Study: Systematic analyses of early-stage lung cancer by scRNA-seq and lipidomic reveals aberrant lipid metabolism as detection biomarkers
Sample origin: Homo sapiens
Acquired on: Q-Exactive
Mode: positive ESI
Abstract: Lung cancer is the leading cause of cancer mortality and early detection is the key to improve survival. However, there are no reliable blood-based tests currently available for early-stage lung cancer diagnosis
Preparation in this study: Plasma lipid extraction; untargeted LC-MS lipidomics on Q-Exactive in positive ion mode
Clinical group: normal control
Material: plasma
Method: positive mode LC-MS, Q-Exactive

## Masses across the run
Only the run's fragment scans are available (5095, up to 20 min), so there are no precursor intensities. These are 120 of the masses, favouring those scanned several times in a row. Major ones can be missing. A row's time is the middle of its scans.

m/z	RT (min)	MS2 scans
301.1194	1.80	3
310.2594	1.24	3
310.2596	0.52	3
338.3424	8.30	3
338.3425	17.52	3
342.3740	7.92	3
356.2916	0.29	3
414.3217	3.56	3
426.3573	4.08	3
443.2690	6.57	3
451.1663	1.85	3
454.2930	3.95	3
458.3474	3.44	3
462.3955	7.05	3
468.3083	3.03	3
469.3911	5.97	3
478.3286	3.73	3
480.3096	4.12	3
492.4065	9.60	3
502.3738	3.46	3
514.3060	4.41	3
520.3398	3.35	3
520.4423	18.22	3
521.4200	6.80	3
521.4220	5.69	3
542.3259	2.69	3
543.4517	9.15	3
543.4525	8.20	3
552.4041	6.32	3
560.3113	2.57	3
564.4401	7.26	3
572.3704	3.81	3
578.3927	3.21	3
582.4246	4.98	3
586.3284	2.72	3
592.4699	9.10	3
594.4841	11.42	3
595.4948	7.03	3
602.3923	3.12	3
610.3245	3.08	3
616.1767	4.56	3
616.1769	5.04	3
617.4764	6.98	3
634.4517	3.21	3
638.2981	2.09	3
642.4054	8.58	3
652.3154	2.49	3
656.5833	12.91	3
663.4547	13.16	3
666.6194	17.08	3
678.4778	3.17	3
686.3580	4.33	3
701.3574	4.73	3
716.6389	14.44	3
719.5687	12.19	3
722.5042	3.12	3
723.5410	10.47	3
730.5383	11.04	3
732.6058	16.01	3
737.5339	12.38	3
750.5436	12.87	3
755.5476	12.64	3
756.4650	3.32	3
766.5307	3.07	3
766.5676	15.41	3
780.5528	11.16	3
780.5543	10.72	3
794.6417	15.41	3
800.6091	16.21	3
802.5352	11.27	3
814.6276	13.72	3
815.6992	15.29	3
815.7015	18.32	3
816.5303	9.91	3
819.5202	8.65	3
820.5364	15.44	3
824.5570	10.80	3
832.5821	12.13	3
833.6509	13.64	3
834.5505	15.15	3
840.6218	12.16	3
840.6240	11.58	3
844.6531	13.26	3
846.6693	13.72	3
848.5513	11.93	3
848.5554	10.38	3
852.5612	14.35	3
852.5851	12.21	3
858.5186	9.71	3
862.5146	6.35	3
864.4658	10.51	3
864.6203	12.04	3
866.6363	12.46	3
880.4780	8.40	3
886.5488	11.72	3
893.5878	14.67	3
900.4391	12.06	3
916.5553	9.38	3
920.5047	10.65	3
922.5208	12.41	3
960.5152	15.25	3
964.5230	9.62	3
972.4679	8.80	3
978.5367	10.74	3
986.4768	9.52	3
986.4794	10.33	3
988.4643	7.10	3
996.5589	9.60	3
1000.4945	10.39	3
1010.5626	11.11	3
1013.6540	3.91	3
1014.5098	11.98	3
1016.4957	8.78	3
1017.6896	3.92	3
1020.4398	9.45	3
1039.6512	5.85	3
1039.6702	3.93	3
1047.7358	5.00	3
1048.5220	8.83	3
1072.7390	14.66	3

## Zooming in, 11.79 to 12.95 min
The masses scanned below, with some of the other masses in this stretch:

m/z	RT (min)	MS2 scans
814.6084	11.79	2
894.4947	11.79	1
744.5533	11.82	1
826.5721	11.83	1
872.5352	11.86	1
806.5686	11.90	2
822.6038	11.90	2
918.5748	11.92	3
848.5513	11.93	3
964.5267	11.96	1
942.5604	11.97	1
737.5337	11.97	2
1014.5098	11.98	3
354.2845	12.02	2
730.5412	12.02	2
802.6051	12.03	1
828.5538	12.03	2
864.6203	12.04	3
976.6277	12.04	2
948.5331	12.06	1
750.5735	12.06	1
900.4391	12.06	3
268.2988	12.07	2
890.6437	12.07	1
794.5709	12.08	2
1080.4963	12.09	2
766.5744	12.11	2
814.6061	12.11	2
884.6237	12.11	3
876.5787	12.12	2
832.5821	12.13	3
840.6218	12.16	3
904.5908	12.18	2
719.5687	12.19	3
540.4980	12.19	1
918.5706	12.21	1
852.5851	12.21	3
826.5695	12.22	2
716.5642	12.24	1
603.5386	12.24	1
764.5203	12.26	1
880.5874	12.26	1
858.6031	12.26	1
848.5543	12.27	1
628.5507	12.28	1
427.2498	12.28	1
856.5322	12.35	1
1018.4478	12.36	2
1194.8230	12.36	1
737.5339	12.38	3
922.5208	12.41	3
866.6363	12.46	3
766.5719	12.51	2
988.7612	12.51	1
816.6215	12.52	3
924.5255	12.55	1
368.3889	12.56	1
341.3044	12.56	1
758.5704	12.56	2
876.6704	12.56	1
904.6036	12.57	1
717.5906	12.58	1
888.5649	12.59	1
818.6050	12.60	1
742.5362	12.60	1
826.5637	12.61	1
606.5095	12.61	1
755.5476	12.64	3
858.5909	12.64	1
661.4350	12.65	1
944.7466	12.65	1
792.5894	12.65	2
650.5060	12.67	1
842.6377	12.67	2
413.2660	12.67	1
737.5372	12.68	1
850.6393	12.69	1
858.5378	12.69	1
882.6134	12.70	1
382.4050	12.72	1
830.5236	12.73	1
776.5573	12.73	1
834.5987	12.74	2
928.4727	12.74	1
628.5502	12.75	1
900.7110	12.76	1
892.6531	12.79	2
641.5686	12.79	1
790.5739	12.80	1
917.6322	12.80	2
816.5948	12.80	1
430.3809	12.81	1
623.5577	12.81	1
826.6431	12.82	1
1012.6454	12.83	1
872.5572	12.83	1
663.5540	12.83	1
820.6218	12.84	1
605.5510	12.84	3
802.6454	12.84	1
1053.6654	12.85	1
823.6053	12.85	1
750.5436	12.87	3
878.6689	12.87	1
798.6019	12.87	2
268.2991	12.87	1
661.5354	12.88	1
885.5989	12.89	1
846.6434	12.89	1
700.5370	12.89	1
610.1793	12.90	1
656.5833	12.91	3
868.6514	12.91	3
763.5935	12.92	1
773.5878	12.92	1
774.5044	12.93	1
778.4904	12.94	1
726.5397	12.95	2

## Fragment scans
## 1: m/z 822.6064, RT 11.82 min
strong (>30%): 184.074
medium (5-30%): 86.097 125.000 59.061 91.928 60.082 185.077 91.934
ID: Best ion formula, uncertain: C47H85NO8P+.
Assigned peaks: 125.000 C2H6O4P+; 86.097 C5H12N+; 60.082 C3H10N+

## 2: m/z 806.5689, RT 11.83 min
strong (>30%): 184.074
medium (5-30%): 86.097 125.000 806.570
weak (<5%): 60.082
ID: Fragments are those of a phosphatidylcholine. Mass fits PC 38:6, C46H80NO8P, as [M+H]+. Only the total of carbons and double bonds is known.
Assigned peaks: 806.570 precursor; 125.000 C2H6O4P+; 86.097 C5H12N+

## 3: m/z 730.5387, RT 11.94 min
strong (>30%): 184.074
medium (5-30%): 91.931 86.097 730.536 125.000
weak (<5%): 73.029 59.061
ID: PC 32:2, C40H76NO8P, [M+H]+; phosphatidylcholine by its class-specific fragments. Sum composition; the individual chains are not resolved.
Assigned peaks: 730.536 precursor; 125.000 C2H6O4P+; 86.097 C5H12N+; 73.029 C3H5O2+

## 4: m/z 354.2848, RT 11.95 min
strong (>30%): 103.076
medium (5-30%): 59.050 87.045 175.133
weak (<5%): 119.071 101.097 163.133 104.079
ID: Ion C17H40NO6+, likely [M+NH4]+ of C17H36O6; structure open. Confidence 0.95. Class: Organooxygen compounds.
Assigned peaks: 175.133 C9H19O3+; 103.076 C5H11O2+; 87.045 C4H7O2+; 59.050 C3H7O+
Candidates for C17H36O6 [M+NH4]+, with the chance of each: CCCCOCCOCCOCOCCOCCOCCCC: 0.42; other: 0.58

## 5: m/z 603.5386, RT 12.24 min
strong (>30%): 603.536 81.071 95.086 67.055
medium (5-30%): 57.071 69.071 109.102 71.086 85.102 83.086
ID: Ion C39H71O4+, likely [M+H-H2O]+ of C39H72O5; structure open. Confidence 0.90. Class: Glycerolipids.
Assigned peaks: 603.536 precursor; 109.102 C8H13+; 95.086 C7H11+; 85.102 C6H13+; 83.086 C6H11+; 81.071 C6H9+; 71.086 C5H11+; 69.071 C5H9+; 67.055 C5H7+; 57.071 C4H9+

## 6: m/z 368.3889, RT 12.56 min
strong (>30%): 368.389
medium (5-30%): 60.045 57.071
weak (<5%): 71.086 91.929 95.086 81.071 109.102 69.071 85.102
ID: [M+H]+ of C24H49NO; a weak lead is N-docosylacetamide, CCCCCCCCCCCCCCCCCCCCCCNC(C)=O or something close to it. Confidence 0.53. Class: Carboxylic acids and derivatives.
Assigned peaks: 368.389 precursor; 109.102 C8H13+; 95.086 C7H11+; 85.102 C6H13+; 81.071 C6H9+; 71.086 C5H11+; 69.071 C5H9+; 60.045 C2H6NO+; 57.071 C4H9+

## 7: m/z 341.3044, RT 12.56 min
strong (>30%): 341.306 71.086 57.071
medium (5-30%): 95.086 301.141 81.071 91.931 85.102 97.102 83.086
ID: Likely the lipid MG 18:0 (C21H42O4, [M+H-H2O]+). Confidence 0.88.
Assigned peaks: 341.306 precursor; 97.102 C7H13+; 95.086 C7H11+; 85.102 C6H13+; 83.086 C6H11+; 81.071 C6H9+; 71.086 C5H11+; 57.071 C4H9+

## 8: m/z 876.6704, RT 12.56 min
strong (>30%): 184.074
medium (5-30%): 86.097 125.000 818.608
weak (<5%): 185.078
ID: Likely the lipid PC 40:1;O2 (C48H94NO10P, [M+H]+). Confidence 0.74.
Assigned peaks: 125.000 C2H6O4P+; 86.097 C5H12N+

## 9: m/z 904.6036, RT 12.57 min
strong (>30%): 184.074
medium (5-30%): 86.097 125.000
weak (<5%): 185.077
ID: Best ion formula, uncertain: C51H87NO10P+. Confidence 0.81. Class: Glycerophospholipids.
Assigned peaks: 125.000 C2H6O4P+; 86.097 C5H12N+

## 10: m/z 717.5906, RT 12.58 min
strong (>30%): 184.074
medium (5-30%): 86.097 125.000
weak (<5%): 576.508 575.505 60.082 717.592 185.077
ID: Fragments are those of a sphingomyelin. Mass fits SM 35:1;O2, C40H81N2O6P, as [M+H]+.
Assigned peaks: 717.592 precursor; 125.000 C2H6O4P+; 86.097 C5H12N+

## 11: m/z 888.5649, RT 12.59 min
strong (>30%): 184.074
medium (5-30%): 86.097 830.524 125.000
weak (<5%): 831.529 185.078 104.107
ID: Best ion formula, uncertain: C48H84NNaO10P+. This ion alone may not settle the call. Confidence 0.52.
Assigned peaks: 86.097 C5H12N+

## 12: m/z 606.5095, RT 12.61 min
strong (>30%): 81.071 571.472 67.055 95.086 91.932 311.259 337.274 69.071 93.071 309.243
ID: Composition C37H68NO5+; not identified further. Confidence 1.00. Class: Glycerolipids.
Assigned peaks: 571.472 C37H63O4+ (loss of H2O + NH3); 337.274 C21H37O3+; 311.259 C19H35O3+; 309.243 C19H33O3+; 95.086 C7H11+; 93.071 C7H9+; 81.071 C6H9+; 69.071 C5H9+; 67.055 C5H7+

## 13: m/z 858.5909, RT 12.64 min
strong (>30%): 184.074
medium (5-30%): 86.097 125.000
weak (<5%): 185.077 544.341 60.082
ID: Ion C46H85NO11P+, likely [M+H]+ of C46H84NO11P; structure open. Confidence 0.80. Class: Glycerophospholipids.
Assigned peaks: 125.000 C2H6O4P+; 86.097 C5H12N+
Candidates for C46H84NO11P [M+H]+, with the chance of each: CCC=CCC(C=CC1C2CC(OO2)C1CC=CCCCC(=O)OC(COCCCCCCCCCCCCCCCCCC)COP(=O)([O-])OCC[N+](C)(C)C)OO: 0.05; CCCCCCCCCCCCCCCCCC(=O)OCC(COP(=O)([O-])OCC[N+](C)(C)C)OC(=O)CCCC=CCC1C(O)CC(=O)C1C=CC(O)CCCCC: 0.04; other: 0.91

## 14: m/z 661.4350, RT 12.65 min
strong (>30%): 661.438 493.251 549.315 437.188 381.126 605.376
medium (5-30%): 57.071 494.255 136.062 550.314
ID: Best ion formula, uncertain: C42H62O4P+. Confidence 0.63.
Assigned peaks: 661.438 precursor; 605.376 C38H54O4P+ (loss of C4H8); 549.315 C34H46O4P+; 493.251 C30H38O4P+; 437.188 C26H30O4P+; 381.126 C22H22O4P+; 57.071 C4H9+
Candidates for C42H61O4P [M+H]+, with the chance of each: CC(C)(C)c1ccc(OP2(=O)Oc3c(cc(C(C)(C)C)cc3C(C)(C)C)-c3cc(C(C)(C)C)cc(C(C)(C)C)c3O2)c(C(C)(C)C)c1 (in silico): 0.15; other: 0.85

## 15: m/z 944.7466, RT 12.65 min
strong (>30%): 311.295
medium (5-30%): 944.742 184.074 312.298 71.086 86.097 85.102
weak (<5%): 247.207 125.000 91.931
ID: Fragments with one fitting formula: 86.097 C5H12N+, 85.102 C6H13+, 71.086 C5H11+.

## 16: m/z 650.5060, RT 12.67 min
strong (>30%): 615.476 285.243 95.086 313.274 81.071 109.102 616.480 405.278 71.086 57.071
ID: Neutral losses: H2O + NH3 to 615.476. Fragments with one fitting formula: 109.102 C8H13+, 95.086 C7H11+, 81.071 C6H9+, 71.086 C5H11+, 57.071 C4H9+.

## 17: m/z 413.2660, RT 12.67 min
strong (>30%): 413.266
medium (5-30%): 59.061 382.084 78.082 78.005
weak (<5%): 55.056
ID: Composition C24H38NaO4+; not identified further. A better scan would help confirm this.

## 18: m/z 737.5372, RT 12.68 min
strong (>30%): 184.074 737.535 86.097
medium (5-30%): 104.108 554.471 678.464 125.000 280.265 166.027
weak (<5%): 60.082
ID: Neutral losses: C3H9N to 678.464. Fragments with one fitting formula: 104.108 C5H14NO+, 86.097 C5H12N+. Commonly read as 104.108 (choline), though other structures fit.

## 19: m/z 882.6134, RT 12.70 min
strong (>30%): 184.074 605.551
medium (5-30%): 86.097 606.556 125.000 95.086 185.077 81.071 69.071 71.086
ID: Best ion formula, uncertain: C45H89NO13P+. A better scan would help confirm this. Confidence 0.79.
Assigned peaks: 605.551 C39H73O4+; 125.000 C2H6O4P+; 95.086 C7H11+; 81.071 C6H9+; 71.086 C5H11+; 69.071 C5H9+

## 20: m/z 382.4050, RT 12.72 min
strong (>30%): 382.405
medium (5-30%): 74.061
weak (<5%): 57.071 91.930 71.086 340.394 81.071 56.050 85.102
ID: [M+H]+ of C25H51NO; a weak lead is N-docosyl-N-methylacetamide, CCCCCCCCCCCCCCCCCCCCCCN(C)C(C)=O or something close to it. Confidence 0.69. Class: Carboxylic acids and derivatives.
Assigned peaks: 382.405 precursor; 340.394 C23H50N+ (loss of C2H2O); 85.102 C6H13+; 81.071 C6H9+; 74.061 C3H8NO+; 71.086 C5H11+; 57.071 C4H9+; 56.050 C3H6N+

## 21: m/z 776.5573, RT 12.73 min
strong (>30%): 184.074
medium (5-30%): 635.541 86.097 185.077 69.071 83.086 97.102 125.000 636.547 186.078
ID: Best ion formula, uncertain: C45H79NO7P+. Confidence 0.82. Class: Glycerophospholipids. A better scan would help confirm this.
Assigned peaks: 125.000 C2H6O4P+; 97.102 C7H13+; 86.097 C5H12N+; 83.086 C6H11+; 69.071 C5H9+

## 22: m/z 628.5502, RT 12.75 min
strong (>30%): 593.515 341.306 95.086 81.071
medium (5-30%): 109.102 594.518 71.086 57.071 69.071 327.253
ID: Best ion formula, uncertain: C37H74NO6+.
Assigned peaks: 593.515 C37H69O5+ (loss of H2O + NH3); 341.306 C21H41O3+; 327.253 C19H35O4+; 109.102 C8H13+; 95.086 C7H11+; 81.071 C6H9+; 71.086 C5H11+; 69.071 C5H9+; 57.071 C4H9+

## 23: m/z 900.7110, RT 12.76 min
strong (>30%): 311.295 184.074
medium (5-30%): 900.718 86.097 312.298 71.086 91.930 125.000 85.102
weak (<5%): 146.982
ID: Fragments with one fitting formula: 86.097 C5H12N+, 85.102 C6H13+, 71.086 C5H11+.

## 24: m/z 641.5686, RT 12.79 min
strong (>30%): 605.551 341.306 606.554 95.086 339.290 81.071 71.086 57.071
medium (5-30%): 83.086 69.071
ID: Best ion formula, uncertain: C39H77O6+.
Assigned peaks: 605.551 C39H73O4+ (loss of 2 H2O); 341.306 C21H41O3+; 339.290 C21H39O3+; 95.086 C7H11+; 83.086 C6H11+; 81.071 C6H9+; 71.086 C5H11+; 69.071 C5H9+; 57.071 C4H9+

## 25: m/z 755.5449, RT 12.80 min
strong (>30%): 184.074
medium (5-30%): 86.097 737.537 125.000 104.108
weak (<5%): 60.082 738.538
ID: This mass peaks at the same time as that of scan 10, and together they fit one molecule, C40H81N2O6P, as [M+H]+ there and [M+K]+ here. From this scan alone: Neutral losses: H2O to 737.537. Fragments with one fitting formula: 104.108 C5H14NO+, 86.097 C5H12N+.

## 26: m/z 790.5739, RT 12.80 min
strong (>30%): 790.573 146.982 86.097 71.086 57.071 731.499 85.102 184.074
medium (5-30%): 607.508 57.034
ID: A weak lead: PC O-36:4, C44H82NO7P, [M+Na]+. Confidence 0.55.
Assigned peaks: 790.573 precursor; 731.499 C41H73NaO7P+ (loss of C3H9N); 146.982 C2H5NaO4P+; 86.097 C5H12N+; 85.102 C6H13+; 71.086 C5H11+; 57.071 C4H9+; 57.034 C3H5O+

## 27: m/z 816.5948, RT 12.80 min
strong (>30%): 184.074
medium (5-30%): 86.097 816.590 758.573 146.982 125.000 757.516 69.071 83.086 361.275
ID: Best ion formula, uncertain: C46H84NNaO7P+. Confidence 0.57. Class: Glycerophospholipids.
Assigned peaks: 816.590 precursor; 757.516 C43H75NaO7P+ (loss of C3H9N); 146.982 C2H5NaO4P+; 86.097 C5H12N+; 83.086 C6H11+; 69.071 C5H9+

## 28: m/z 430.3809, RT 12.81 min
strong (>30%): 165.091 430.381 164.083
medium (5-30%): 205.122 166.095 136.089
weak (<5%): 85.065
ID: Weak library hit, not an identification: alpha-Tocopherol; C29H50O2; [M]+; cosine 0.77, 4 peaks. Tentative formulas, best first: C27H48N3O+ 0.19.

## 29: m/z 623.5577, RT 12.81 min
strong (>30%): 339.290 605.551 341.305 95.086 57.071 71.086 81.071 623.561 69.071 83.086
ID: Ion C39H75O5+, likely [M+H]+ of C39H74O5; structure open. Confidence 0.84. Class: Glycerolipids.
Assigned peaks: 623.561 precursor; 605.551 C39H73O4+ (loss of H2O); 341.305 C21H41O3+; 339.290 C21H39O3+; 95.086 C7H11+; 83.086 C6H11+; 81.071 C6H9+; 71.086 C5H11+; 69.071 C5H9+; 57.071 C4H9+

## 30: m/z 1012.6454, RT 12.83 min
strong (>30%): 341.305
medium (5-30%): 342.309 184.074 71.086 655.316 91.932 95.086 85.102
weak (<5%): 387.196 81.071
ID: Fragments with one fitting formula: 95.086 C7H11+, 85.102 C6H13+, 71.086 C5H11+.

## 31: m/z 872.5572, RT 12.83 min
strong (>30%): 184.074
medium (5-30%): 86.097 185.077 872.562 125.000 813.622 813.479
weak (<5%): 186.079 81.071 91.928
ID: Likely the lipid PC 40:6 (C48H84NO8P, [M+K]+). This ion alone may not settle the call. Confidence 0.87.
Assigned peaks: 872.562 precursor; 86.097 C5H12N+; 81.071 C6H9+

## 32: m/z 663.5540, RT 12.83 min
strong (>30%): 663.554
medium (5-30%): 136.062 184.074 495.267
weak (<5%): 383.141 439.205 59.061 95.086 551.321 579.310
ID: Fragments with one fitting formula: 95.086 C7H11+, 59.061 C2H7N2+.

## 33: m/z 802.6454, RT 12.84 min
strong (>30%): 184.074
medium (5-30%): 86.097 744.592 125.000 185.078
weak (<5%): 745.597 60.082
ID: A weak lead: SM 39:3;O3, C44H85N2O7P, [M+NH4]+. Confidence 0.61.
Assigned peaks: 744.592 C42H83NO7P+ (loss of C2H6N2); 125.000 C2H6O4P+; 86.097 C5H12N+

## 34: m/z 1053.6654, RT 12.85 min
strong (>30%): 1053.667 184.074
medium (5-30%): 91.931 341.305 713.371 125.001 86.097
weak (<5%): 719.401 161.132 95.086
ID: Fragments with one fitting formula: 95.086 C7H11+, 86.097 C5H12N+.

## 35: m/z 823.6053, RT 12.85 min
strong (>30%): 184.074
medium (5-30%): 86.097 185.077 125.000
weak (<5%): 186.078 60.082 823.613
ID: Best ion formula, uncertain: C47H85NO8P+.

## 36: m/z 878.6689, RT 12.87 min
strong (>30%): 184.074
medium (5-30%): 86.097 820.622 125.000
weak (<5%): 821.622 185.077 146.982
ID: Ion C51H93NO8P+, likely [M+H]+ of C51H92NO8P; structure open. Confidence 0.82.
Assigned peaks: 820.622 C48H87NO7P+ (loss of C3H6O); 125.000 C2H6O4P+; 86.097 C5H12N+

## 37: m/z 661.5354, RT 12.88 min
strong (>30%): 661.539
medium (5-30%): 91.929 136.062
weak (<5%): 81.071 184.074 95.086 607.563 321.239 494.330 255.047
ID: Best ion formula, uncertain: C39H74NaO6+. A better scan would help confirm this.

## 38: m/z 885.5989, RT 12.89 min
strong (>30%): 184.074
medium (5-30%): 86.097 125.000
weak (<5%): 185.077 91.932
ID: Best ion formula, uncertain: C48H87NO11P+. What was isolated is the M+1 isotope of that ion. Confidence 0.71.

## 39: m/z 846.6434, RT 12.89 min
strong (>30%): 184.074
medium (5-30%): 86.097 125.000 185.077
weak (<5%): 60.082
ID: Ion C50H89NO7P+, likely [M+H]+ of C50H88NO7P; structure open. Confidence 0.98. Class: Glycerophospholipids.
Assigned peaks: 125.000 C2H6O4P+; 86.097 C5H12N+; 60.082 C3H10N+

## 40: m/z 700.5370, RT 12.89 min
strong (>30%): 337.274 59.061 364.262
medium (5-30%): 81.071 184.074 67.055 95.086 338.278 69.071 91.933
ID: Fragments with one fitting formula: 95.086 C7H11+, 81.071 C6H9+, 69.071 C5H9+, 67.055 C5H7+, 59.061 C2H7N2+.

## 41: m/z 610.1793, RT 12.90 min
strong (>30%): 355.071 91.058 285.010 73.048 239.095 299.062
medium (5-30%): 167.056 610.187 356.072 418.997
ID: Reads as siloxane background ion. Confidence 0.95.

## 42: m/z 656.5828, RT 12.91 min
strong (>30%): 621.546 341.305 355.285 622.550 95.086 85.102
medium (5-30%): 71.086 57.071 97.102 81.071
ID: Best ion formula, uncertain: C39H78NO6+.
Assigned peaks: 621.546 C39H73O5+ (loss of H2O + NH3); 355.285 C21H39O4+; 341.305 C21H41O3+; 97.102 C7H13+; 95.086 C7H11+; 85.102 C6H13+; 81.071 C6H9+; 71.086 C5H11+; 57.071 C4H9+

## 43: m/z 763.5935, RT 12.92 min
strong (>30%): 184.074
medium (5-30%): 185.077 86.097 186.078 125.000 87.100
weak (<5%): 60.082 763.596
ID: Best ion formula, uncertain: C41H84N2O8P+. Confidence 0.68.
Assigned peaks: 763.596 precursor; 125.000 C2H6O4P+; 86.097 C5H12N+; 60.082 C3H10N+

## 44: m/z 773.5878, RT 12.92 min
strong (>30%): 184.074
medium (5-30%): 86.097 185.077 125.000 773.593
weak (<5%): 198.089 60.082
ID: Best ion formula, uncertain: C43H83NO8P+.

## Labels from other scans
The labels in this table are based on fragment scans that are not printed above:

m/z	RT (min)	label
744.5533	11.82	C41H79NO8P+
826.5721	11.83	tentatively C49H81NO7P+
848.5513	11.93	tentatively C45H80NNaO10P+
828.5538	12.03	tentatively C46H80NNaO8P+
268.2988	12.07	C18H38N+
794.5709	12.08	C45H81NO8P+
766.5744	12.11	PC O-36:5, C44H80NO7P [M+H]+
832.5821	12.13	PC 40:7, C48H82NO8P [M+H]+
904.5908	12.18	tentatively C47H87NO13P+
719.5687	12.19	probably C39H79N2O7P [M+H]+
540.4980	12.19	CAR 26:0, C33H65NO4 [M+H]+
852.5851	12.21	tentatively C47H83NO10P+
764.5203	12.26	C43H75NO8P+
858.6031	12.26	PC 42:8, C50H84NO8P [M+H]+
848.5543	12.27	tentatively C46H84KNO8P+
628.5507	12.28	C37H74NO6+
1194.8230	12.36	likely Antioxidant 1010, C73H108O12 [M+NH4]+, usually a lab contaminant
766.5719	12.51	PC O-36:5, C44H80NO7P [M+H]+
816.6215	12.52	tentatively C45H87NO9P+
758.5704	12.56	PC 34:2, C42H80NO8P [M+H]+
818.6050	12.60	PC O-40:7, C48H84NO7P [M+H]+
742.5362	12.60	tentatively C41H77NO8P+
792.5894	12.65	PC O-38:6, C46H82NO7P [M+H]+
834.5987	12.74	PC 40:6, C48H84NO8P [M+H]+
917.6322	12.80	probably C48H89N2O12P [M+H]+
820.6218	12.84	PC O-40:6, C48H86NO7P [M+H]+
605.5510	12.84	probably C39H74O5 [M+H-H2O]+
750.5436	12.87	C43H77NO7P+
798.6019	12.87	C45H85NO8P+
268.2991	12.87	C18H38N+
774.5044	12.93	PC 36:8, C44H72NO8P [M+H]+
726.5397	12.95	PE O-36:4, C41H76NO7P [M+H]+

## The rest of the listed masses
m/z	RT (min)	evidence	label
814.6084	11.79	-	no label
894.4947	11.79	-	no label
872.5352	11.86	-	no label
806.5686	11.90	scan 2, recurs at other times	PC 38:6, C46H80NO8P [M+H]+ (perhaps background, or a peak's tail)
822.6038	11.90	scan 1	tentatively C47H85NO8P+
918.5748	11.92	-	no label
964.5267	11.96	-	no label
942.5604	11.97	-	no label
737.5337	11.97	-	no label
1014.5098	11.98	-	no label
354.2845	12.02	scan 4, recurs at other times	probably C17H36O6 [M+NH4]+ (perhaps background, or a peak's tail)
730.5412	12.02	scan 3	PC 32:2, C40H76NO8P [M+H]+
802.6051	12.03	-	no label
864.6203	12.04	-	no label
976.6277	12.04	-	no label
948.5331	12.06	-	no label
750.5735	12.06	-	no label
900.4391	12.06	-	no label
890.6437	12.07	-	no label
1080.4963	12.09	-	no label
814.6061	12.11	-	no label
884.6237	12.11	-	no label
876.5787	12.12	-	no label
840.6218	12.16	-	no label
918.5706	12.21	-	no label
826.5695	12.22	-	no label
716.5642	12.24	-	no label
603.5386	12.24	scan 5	probably C39H72O5 [M+H-H2O]+
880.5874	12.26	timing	probably [M+Na]+ of the molecule that gives 858.6031 (PC 42:8)
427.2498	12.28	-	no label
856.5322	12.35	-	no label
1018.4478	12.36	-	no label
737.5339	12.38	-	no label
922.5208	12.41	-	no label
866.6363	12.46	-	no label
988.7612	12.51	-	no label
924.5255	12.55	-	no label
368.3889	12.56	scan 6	tentatively N-docosylacetamide or an isomer, C24H49NO [M+H]+
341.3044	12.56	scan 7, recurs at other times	likely MG 18:0, C21H42O4 [M+H-H2O]+ (perhaps background, or a peak's tail)
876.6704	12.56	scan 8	likely PC 40:1;O2, C48H94NO10P [M+H]+
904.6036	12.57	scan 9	tentatively C51H87NO10P+
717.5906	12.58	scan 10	SM 35:1;O2, C40H81N2O6P [M+H]+
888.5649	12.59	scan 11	tentatively C48H84NNaO10P+
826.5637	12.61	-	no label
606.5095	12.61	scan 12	C37H68NO5+
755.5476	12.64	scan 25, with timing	probably [M+K]+ of the molecule that gives 717.5906 (SM 35:1;O2)
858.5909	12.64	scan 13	probably C46H84NO11P [M+H]+
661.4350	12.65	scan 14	tentatively C42H62O4P+
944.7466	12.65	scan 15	no label
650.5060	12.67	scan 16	no label
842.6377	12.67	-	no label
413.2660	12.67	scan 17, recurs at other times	probably C24H38NaO4+ (perhaps background, or a peak's tail)
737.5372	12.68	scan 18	no label
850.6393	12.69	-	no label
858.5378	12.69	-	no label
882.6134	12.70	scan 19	tentatively C45H89NO13P+
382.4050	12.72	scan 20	tentatively N-docosyl-N-methylacetamide or an isomer, C25H51NO [M+H]+
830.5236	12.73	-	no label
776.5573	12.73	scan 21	tentatively C45H79NO7P+
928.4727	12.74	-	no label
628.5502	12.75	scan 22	tentatively C37H74NO6+
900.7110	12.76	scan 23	no label
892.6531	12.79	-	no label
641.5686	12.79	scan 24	tentatively C39H77O6+
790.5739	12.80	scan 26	tentatively PC O-36:4, C44H82NO7P [M+Na]+
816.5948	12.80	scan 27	tentatively C46H84NNaO7P+
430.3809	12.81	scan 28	no label
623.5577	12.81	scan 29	probably C39H74O5 [M+H]+
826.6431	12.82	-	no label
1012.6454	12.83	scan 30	no label
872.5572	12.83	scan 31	likely PC 40:6, C48H84NO8P [M+K]+
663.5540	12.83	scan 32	no label
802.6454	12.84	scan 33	tentatively SM 39:3;O3, C44H85N2O7P [M+NH4]+
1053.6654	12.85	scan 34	no label
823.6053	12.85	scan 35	perhaps an isotope peak of C47H85NO8P+
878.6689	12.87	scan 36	probably C51H92NO8P [M+H]+
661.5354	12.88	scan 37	tentatively C39H74NaO6+
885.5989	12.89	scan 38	perhaps an isotope peak of C48H87NO11P+
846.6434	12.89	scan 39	probably C50H88NO7P [M+H]+
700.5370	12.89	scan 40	no label
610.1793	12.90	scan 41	probably a siloxane background ion
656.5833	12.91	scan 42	tentatively C39H78NO6+
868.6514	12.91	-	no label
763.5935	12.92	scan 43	tentatively C41H84N2O8P+
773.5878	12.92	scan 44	perhaps an isotope peak of C43H83NO8P+
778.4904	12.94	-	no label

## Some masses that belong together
- At 12.26 min, 2 masses probably come from one molecule, PC 42:8 (C50H84NO8P): 858.6031 [M+H]+ and 880.5874 [M+Na]+.
- At 12.58 min, 2 masses probably come from one molecule, SM 35:1;O2 (C40H81N2O6P): 717.5906 [M+H]+ and 755.5476 [M+K]+.